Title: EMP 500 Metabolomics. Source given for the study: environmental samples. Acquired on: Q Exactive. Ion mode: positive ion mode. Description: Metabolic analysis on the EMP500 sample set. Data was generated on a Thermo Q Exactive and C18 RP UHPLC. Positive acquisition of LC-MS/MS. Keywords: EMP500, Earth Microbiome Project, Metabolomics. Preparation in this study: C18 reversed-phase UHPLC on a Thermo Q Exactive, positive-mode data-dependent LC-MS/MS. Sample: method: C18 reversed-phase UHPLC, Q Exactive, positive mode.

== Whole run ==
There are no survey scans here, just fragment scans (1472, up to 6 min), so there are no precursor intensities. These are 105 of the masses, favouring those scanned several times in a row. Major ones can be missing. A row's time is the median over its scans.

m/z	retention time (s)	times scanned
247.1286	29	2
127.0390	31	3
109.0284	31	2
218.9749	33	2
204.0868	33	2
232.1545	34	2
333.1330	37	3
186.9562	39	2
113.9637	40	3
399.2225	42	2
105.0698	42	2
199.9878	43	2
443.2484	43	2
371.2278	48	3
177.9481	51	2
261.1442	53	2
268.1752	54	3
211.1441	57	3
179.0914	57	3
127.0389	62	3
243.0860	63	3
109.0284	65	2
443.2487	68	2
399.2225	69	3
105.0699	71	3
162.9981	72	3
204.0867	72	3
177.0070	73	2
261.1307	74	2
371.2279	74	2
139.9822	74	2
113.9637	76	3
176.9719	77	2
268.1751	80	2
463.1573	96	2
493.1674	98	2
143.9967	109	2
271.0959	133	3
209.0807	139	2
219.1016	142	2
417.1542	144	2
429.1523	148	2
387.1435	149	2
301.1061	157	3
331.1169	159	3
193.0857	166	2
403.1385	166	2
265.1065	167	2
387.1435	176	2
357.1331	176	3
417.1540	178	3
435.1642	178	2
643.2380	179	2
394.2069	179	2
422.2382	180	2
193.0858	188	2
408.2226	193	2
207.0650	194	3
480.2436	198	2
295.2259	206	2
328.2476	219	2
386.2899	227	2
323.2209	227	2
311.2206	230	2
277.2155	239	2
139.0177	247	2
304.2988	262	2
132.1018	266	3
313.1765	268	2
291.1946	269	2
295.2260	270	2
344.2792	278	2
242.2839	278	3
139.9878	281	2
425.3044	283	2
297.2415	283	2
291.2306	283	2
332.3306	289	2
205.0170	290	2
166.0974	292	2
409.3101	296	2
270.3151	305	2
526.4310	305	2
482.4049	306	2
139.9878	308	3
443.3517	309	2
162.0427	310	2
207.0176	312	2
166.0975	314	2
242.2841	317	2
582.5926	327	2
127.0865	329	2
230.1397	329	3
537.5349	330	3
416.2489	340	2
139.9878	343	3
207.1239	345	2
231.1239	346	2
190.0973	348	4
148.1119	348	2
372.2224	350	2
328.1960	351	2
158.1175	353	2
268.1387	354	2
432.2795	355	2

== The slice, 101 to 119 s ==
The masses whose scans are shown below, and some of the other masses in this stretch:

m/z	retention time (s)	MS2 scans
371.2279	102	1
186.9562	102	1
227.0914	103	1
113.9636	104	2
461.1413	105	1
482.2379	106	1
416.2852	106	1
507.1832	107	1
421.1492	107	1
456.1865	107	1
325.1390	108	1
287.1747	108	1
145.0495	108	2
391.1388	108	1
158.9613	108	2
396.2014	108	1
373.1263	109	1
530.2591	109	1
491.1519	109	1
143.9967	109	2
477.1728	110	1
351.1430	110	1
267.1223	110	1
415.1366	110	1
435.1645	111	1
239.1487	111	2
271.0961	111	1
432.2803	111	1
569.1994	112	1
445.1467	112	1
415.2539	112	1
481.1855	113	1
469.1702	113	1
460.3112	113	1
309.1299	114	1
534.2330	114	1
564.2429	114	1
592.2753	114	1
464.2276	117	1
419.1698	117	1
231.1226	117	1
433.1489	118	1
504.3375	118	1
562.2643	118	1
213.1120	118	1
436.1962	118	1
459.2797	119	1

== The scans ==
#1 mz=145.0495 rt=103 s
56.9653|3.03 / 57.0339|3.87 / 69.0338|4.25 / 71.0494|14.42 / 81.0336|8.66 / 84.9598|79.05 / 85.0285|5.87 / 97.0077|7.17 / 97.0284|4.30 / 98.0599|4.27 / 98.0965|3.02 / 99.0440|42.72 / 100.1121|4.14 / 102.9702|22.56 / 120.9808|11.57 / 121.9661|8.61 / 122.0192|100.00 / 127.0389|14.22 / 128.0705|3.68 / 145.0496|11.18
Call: Best ion formula, uncertain: C6H9O4+. May be an in-source fragment. Much of the strong signal is not assigned to this ion.

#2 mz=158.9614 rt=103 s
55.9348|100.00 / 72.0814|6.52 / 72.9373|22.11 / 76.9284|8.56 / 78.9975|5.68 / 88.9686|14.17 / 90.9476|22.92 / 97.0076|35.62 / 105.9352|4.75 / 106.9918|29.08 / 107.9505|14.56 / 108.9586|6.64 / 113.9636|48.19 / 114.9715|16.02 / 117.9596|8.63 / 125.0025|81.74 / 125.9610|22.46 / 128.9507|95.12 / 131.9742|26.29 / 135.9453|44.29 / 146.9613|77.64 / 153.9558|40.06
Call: Likely salt cluster ion.

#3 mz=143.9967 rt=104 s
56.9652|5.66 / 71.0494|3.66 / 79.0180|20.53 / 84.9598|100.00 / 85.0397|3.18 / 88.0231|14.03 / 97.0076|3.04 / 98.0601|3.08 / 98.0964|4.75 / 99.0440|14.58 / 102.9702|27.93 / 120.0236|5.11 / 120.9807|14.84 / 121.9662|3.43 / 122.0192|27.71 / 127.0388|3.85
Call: Likely inorganic or metal-containing ion. A better scan would help confirm this.

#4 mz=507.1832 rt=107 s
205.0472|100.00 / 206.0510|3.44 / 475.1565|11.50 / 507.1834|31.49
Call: Best ion formula, uncertain: C23H32NaO11+.
Assigned peaks: 205.0472 = C9H10NaO4+; 475.1565 = C22H28NaO10+; 507.1834 = precursor

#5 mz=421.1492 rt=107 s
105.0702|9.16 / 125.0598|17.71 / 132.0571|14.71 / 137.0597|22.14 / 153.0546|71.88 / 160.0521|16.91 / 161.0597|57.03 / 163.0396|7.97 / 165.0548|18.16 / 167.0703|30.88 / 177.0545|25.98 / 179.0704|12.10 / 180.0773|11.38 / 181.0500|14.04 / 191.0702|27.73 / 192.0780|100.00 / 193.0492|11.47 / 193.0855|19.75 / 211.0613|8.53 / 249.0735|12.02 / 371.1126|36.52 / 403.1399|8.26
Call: Ion formula C21H25O9+; adduct and structure open.
Assigned peaks: 105.0702 = C8H9+; 125.0598 = C7H9O2+; 132.0571 = C9H8O+•; 137.0597 = C8H9O2+; 153.0546 = C8H9O3+; 160.0521 = C10H8O2+•; 161.0597 = C10H9O2+; 163.0396 = C9H7O3+; 165.0548 = C9H9O3+; 167.0703 = C9H11O3+; 177.0545 = C10H9O3+; 179.0704 = C10H11O3+; 180.0773 = C10H12O3+•; 181.0500 = C9H9O4+; 191.0702 = C11H11O3+; 192.0780 = C11H12O3+•; 193.0492 = C10H9O4+; 193.0855 = C11H13O3+; 211.0613 = C10H11O5+; 371.1126 = C20H19O7+; 403.1399 = C21H23O8+

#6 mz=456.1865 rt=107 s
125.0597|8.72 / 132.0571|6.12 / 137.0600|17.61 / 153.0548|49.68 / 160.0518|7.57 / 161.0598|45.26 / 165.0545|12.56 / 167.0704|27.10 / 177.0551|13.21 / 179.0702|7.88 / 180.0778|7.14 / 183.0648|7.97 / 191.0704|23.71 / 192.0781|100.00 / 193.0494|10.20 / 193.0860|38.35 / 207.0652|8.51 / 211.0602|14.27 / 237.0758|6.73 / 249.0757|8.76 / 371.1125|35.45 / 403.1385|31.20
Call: Ion C21H30NO10+, likely [M+NH4]+ of C21H26O10; structure open.
Assigned peaks: 125.0597 = C7H9O2+; 137.0600 = C8H9O2+; 153.0548 = C8H9O3+; 161.0598 = C10H9O2+; 165.0545 = C9H9O3+; 167.0704 = C9H11O3+; 177.0551 = C10H9O3+; 179.0702 = C10H11O3+; 183.0648 = C9H11O4+; 191.0704 = C11H11O3+; 192.0781 = C11H12O3+•; 193.0494 = C10H9O4+; 193.0860 = C11H13O3+; 207.0652 = C11H11O4+; 211.0602 = C10H11O5+; 237.0758 = C12H13O5+; 249.0757 = C13H13O5+; 371.1125 = C20H19O7+; 403.1385 = C21H23O8+

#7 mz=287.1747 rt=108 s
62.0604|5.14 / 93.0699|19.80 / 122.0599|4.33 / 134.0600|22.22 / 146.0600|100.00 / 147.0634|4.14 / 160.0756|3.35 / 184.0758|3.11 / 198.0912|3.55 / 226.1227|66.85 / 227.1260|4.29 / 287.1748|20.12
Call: Best ion formula, uncertain: C17H23N2O2+.
Assigned peaks: 62.0604 = C2H8NO+; 93.0699 = C7H9+; 122.0599 = C7H8NO+; 134.0600 = C8H8NO+; 146.0600 = C9H8NO+; 226.1227 = C15H16NO+; 287.1748 = precursor

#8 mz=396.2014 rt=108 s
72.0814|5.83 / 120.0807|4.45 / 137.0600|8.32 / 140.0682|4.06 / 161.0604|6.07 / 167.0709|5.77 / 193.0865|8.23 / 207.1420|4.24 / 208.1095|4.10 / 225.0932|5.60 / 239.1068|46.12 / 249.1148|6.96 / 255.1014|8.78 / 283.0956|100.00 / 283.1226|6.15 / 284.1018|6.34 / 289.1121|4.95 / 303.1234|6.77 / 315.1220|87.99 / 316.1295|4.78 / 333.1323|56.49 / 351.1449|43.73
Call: Ion C20H30NO7+, likely [M+NH4]+ of C20H26O7; structure open.
Assigned peaks: 137.0600 = C8H9O2+; 161.0604 = C10H9O2+; 167.0709 = C9H11O3+; 193.0865 = C11H13O3+; 283.0956 = C17H15O4+; 303.1234 = C17H19O5+; 315.1220 = C18H19O5+; 333.1323 = C18H21O6+; 351.1449 = C18H23O7+

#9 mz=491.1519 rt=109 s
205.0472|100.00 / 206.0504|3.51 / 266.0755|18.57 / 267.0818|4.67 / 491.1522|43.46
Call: Ion C22H28NaO11+, likely [M+Na]+ of C22H28O11; structure open.
Assigned peaks: 205.0472 = C9H10NaO4+; 266.0755 = C11H15NaO6+•; 267.0818 = C20H11O+; 491.1522 = precursor
Candidates for C22H28O11 [M+Na]+, with the chance of each: COc1cc(C(=O)C(CO)Oc2c(OC)cc(C(O)C(O)CO)cc2OC)cc(OC)c1O (in silico) 0.19; other 0.81

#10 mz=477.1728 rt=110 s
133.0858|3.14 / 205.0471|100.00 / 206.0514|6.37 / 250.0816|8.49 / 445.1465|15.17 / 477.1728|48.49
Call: Ion C22H30NaO10+, likely [M+Na]+ of C22H30O10; structure open.
Assigned peaks: 205.0471 = C9H10NaO4+; 445.1465 = C21H26NaO9+; 477.1728 = precursor
Candidates for C22H30O10 [M+Na]+, with the chance of each: COc1cc(O)cc(C(OC)C(CO)Oc2c(OC)cc(C(O)C(O)CO)cc2OC)c1 0.07; COc1cc(C(O)C(CO)Oc2c(OC)cc(CC(O)CO)cc2OC)cc(OC)c1O 0.03; other 0.90

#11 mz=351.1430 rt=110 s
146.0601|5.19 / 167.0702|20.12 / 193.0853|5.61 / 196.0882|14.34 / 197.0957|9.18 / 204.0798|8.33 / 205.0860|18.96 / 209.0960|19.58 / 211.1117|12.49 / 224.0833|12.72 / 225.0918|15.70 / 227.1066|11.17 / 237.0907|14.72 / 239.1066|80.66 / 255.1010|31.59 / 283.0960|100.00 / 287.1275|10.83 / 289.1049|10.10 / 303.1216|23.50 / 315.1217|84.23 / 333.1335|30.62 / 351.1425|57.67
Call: Precursor ion composition C18H23O7+; no structure assigned.
Assigned peaks: 167.0702 = C9H11O3+; 193.0853 = C11H13O3+; 196.0882 = C14H12O+•; 197.0957 = C14H13O+; 205.0860 = C12H13O3+; 209.0960 = C15H13O+; 211.1117 = C15H15O+; 224.0833 = C15H12O2+•; 225.0918 = C15H13O2+; 227.1066 = C15H15O2+; 237.0907 = C16H13O2+; 239.1066 = C16H15O2+; 255.1010 = C16H15O3+; 283.0960 = C17H15O4+; 287.1275 = C17H19O4+; 303.1216 = C17H19O5+; 315.1217 = C18H19O5+; 333.1335 = C18H21O6+; 351.1425 = precursor

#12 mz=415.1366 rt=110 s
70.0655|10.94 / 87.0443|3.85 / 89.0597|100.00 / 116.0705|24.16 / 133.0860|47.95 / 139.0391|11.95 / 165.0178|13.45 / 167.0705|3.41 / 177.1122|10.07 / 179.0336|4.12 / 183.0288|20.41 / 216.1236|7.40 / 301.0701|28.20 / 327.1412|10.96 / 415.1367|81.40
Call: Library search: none. Formula: undetermined. Small ions: 116.0705 C5H10NO2+, 89.0597 C4H9O2+, 70.0655 C4H8N+.

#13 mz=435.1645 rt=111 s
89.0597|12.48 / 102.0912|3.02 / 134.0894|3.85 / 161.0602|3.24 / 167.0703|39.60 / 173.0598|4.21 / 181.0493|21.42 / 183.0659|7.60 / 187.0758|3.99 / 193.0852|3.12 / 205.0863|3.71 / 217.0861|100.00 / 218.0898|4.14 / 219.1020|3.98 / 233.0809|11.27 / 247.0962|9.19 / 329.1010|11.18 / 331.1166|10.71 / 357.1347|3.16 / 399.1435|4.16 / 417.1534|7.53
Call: Best ion formula, uncertain: C22H27O9+.
Assigned peaks: 89.0597 = C4H9O2+; 167.0703 = C9H11O3+; 173.0598 = C11H9O2+; 181.0493 = C9H9O4+; 183.0659 = C9H11O4+; 217.0861 = C13H13O3+; 233.0809 = C13H13O4+; 247.0962 = C14H15O4+; 329.1010 = C18H17O6+; 331.1166 = C18H19O6+; 399.1435 = C22H23O7+; 417.1534 = C22H25O8+

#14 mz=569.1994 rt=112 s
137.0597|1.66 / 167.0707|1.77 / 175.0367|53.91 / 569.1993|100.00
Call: Ion C28H34NaO11+, likely [M+Na]+ of C28H34O11; structure open. Another ion of the same compound would help confirm this.
Assigned peaks: 175.0367 = C8H8NaO3+; 569.1993 = precursor

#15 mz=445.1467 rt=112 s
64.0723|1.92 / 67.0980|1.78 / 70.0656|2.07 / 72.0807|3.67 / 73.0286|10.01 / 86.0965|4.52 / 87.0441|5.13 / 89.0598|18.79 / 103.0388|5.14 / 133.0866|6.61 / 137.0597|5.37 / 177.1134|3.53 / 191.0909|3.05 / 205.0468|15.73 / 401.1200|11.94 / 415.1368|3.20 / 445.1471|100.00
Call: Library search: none. Formula: undetermined. Precursor loses CH2O to 415.1368. Small ions: 133.0866 C6H13O3+, 103.0388 C4H7O3+, 89.0598 C4H9O2+, 87.0441 C4H7O2+, 86.0965 C5H12N+, 73.0286 C3H5O2+, 72.0807 C4H10N+, 70.0656 C4H8N+.

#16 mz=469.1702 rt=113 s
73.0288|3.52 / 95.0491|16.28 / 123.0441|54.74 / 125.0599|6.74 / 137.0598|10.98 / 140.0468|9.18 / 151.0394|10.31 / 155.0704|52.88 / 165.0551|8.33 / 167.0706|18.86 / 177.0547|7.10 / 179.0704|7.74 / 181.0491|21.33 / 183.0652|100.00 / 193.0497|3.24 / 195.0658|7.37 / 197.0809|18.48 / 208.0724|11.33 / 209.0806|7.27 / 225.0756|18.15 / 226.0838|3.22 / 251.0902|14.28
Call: Comes out with scan 9, and together they fit one molecule, C22H28O11, as [M+Na]+ there and [M+H]+ here. The ion is then C22H29O11+.
Assigned peaks: 95.0491 = C6H7O+; 123.0441 = C7H7O2+; 125.0599 = C7H9O2+; 137.0598 = C8H9O2+; 151.0394 = C8H7O3+; 155.0704 = C8H11O3+; 165.0551 = C9H9O3+; 167.0706 = C9H11O3+; 177.0547 = C10H9O3+; 179.0704 = C10H11O3+; 181.0491 = C9H9O4+; 183.0652 = C9H11O4+; 195.0658 = C10H11O4+; 197.0809 = C10H13O4+; 208.0724 = C11H12O4+•; 209.0806 = C11H13O4+; 225.0756 = C11H13O5+; 251.0902 = C13H15O5+

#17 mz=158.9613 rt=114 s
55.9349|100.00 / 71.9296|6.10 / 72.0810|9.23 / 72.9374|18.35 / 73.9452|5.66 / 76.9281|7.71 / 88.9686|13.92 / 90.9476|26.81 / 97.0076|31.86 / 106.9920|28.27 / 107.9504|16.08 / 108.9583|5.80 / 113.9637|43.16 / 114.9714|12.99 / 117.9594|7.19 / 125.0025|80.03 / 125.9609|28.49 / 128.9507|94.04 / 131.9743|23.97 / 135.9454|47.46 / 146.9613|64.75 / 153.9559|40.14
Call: Likely salt cluster ion.

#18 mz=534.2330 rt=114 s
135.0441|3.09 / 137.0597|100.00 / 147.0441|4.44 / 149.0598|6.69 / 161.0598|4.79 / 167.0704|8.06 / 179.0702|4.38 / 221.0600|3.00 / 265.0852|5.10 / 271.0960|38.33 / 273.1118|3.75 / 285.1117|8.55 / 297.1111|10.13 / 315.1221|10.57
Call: Ion C27H36NO10+, likely [M+NH4]+ of C27H32O10; structure open. Class: Dibenzylbutane lignans.
Assigned peaks: 137.0597 = C8H9O2+; 147.0441 = C9H7O2+; 149.0598 = C9H9O2+; 161.0598 = C10H9O2+; 167.0704 = C9H11O3+; 179.0702 = C10H11O3+; 265.0852 = C17H13O3+; 271.0960 = C16H15O4+; 285.1117 = C17H17O4+; 297.1111 = C18H17O4+; 315.1221 = C18H19O5+
Candidates for C27H32O10 [M+NH4]+, with the chance of each: COc1cc(C(O)C(CO)Oc2ccc(C(O)C(CO)c3ccc(O)c(OC)c3)cc2OC)ccc1O 0.44; COc1cc(C(O)C(CO)Oc2ccc(C(O)C(CO)Oc3ccccc3OC)cc2OC)ccc1O 0.06; other 0.50

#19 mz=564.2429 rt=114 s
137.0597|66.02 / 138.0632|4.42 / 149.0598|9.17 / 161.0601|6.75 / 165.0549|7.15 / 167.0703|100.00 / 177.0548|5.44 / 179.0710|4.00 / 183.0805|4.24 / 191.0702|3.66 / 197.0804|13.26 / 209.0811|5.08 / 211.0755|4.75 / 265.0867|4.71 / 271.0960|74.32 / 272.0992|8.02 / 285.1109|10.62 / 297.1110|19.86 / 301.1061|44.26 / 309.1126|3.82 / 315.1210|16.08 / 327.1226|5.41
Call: Appears at about the same time as scan 14, and the two masses fit one molecule, C28H34O11, as [M+Na]+ there and [M+NH4]+ here. The ion is then C28H38NO11+.
Assigned peaks: 137.0597 = C8H9O2+; 149.0598 = C9H9O2+; 161.0601 = C10H9O2+; 165.0549 = C9H9O3+; 167.0703 = C9H11O3+; 177.0548 = C10H9O3+; 183.0805 = C13H11O+; 197.0804 = C10H13O4+; 209.0811 = C11H13O4+; 211.0755 = C14H11O2+; 265.0867 = C17H13O3+; 271.0960 = C16H15O4+; 285.1109 = C17H17O4+; 297.1110 = C18H17O4+; 301.1061 = C17H17O5+; 315.1210 = C18H19O5+; 327.1226 = C19H19O5+

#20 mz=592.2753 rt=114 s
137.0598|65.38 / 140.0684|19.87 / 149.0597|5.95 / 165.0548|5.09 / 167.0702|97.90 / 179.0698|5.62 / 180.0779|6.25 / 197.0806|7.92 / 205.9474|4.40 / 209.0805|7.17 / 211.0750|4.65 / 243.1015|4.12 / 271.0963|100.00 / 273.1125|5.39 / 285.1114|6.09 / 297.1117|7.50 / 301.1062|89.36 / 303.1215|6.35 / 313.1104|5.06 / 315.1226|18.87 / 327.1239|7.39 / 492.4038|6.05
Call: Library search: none. Ranked ion formulas (unconfirmed): C30H42NO11+, score 0.30.

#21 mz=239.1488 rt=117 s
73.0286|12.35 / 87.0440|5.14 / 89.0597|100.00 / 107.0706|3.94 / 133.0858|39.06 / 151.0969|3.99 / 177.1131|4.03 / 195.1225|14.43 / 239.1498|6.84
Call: Likely pentaethylene glycol, OCCOCCOCCOCCOCCO or a close isomer (C10H22O6, [M+H]+). Class: Organooxygen compounds.
Assigned peaks: 73.0286 = C3H5O2+; 87.0440 = C4H7O2+; 89.0597 = C4H9O2+; 133.0858 = C6H13O3+; 177.1131 = C8H17O4+; 195.1225 = C8H19O5+; 239.1498 = precursor
Candidates for C10H22O6 [M+H]+, with the chance of each: pentaethylene glycol, OCCOCCOCCOCCOCCO 0.44; other 0.56

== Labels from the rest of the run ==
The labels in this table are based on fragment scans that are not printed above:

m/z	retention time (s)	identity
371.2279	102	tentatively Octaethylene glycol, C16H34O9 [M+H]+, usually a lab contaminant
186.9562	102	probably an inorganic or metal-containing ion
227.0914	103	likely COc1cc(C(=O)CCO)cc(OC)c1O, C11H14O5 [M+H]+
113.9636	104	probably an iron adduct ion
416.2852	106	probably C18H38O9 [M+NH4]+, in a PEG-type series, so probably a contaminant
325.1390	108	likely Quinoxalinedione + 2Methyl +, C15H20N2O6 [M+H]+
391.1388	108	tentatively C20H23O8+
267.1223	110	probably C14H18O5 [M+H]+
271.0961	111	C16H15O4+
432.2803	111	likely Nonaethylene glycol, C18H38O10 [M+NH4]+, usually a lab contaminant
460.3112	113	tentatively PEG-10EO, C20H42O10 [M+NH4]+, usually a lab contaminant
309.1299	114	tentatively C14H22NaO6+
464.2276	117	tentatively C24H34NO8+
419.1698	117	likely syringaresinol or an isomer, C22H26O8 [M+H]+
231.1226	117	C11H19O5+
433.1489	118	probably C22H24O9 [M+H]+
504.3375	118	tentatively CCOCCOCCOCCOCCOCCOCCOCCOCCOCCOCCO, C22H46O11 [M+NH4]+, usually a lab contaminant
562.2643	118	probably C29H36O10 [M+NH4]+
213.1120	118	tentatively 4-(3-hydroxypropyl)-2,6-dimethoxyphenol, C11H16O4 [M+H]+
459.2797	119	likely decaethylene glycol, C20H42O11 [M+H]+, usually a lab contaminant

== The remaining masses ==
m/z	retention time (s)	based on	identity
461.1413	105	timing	probably [M+Na]+ of the molecule that gives 456.1865 (C21H26O10)
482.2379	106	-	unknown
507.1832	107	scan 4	tentatively C23H32NaO11+
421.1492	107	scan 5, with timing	probably [M+H-H2O]+ of the molecule that gives 456.1865 (C21H26O10)
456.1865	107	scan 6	probably C21H26O10 [M+NH4]+
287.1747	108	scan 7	tentatively C17H23N2O2+
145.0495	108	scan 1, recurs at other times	tentatively C6H9O4+ (the spectrum may be mixed) (perhaps background, or a peak's tail)
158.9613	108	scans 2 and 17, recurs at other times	probably a salt cluster ion (perhaps background, or a peak's tail)
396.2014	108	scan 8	probably C20H26O7 [M+NH4]+
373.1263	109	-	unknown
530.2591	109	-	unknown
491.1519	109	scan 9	probably C22H28O11 [M+Na]+
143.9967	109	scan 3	probably an inorganic or metal-containing ion
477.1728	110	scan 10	probably C22H30O10 [M+Na]+
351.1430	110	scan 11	C18H23O7+
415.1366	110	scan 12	unknown
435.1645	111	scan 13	tentatively C22H27O9+
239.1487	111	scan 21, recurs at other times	likely pentaethylene glycol or an isomer, C10H22O6 [M+H]+, usually a lab contaminant (perhaps background, or a peak's tail)
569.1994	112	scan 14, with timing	probably [M+Na]+ of the molecule that gives 564.2429 (C28H34O11)
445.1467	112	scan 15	unknown
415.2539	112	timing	probably [M+H]+ of the molecule that gives 432.2803 (likely Nonaethylene glycol), usually a lab contaminant
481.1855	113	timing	probably [M+H-2H2O]+ of the molecule that gives 534.2330 (C27H32O10)
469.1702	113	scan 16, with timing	probably [M+H]+ of the molecule that gives 491.1519 (C22H28O11)
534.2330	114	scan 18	probably C27H32O10 [M+NH4]+
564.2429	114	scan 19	probably C28H34O11 [M+NH4]+
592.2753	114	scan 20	unknown
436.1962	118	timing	probably [M+NH4]+ of the molecule that gives 419.1698 (likely syringaresinol or an isomer)

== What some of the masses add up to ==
- At 107 s, 3 masses probably come from one molecule, C21H26O10: 456.1865 [M+NH4]+, 461.1413 [M+Na]+ and 421.1492 [M+H-H2O]+.
- At 109 s, 2 masses probably come from one molecule, C22H28O11: 491.1519 [M+Na]+ and 469.1702 [M+H]+.
- At 111 s, 2 masses probably come from one molecule, likely Nonaethylene glycol (C18H38O10), usually a lab contaminant: 432.2803 [M+NH4]+ and 415.2539 [M+H]+.
- At 114 s, 2 masses probably come from one molecule, C27H32O10: 534.2330 [M+NH4]+ and 481.1855 [M+H-2H2O]+.
- At 114 s, 2 masses probably come from one molecule, C28H34O11: 564.2429 [M+NH4]+ and 569.1994 [M+Na]+.
- At 117 s, 2 masses probably come from one molecule, likely syringaresinol or an isomer (C22H26O8): 419.1698 [M+H]+ and 436.1962 [M+NH4]+.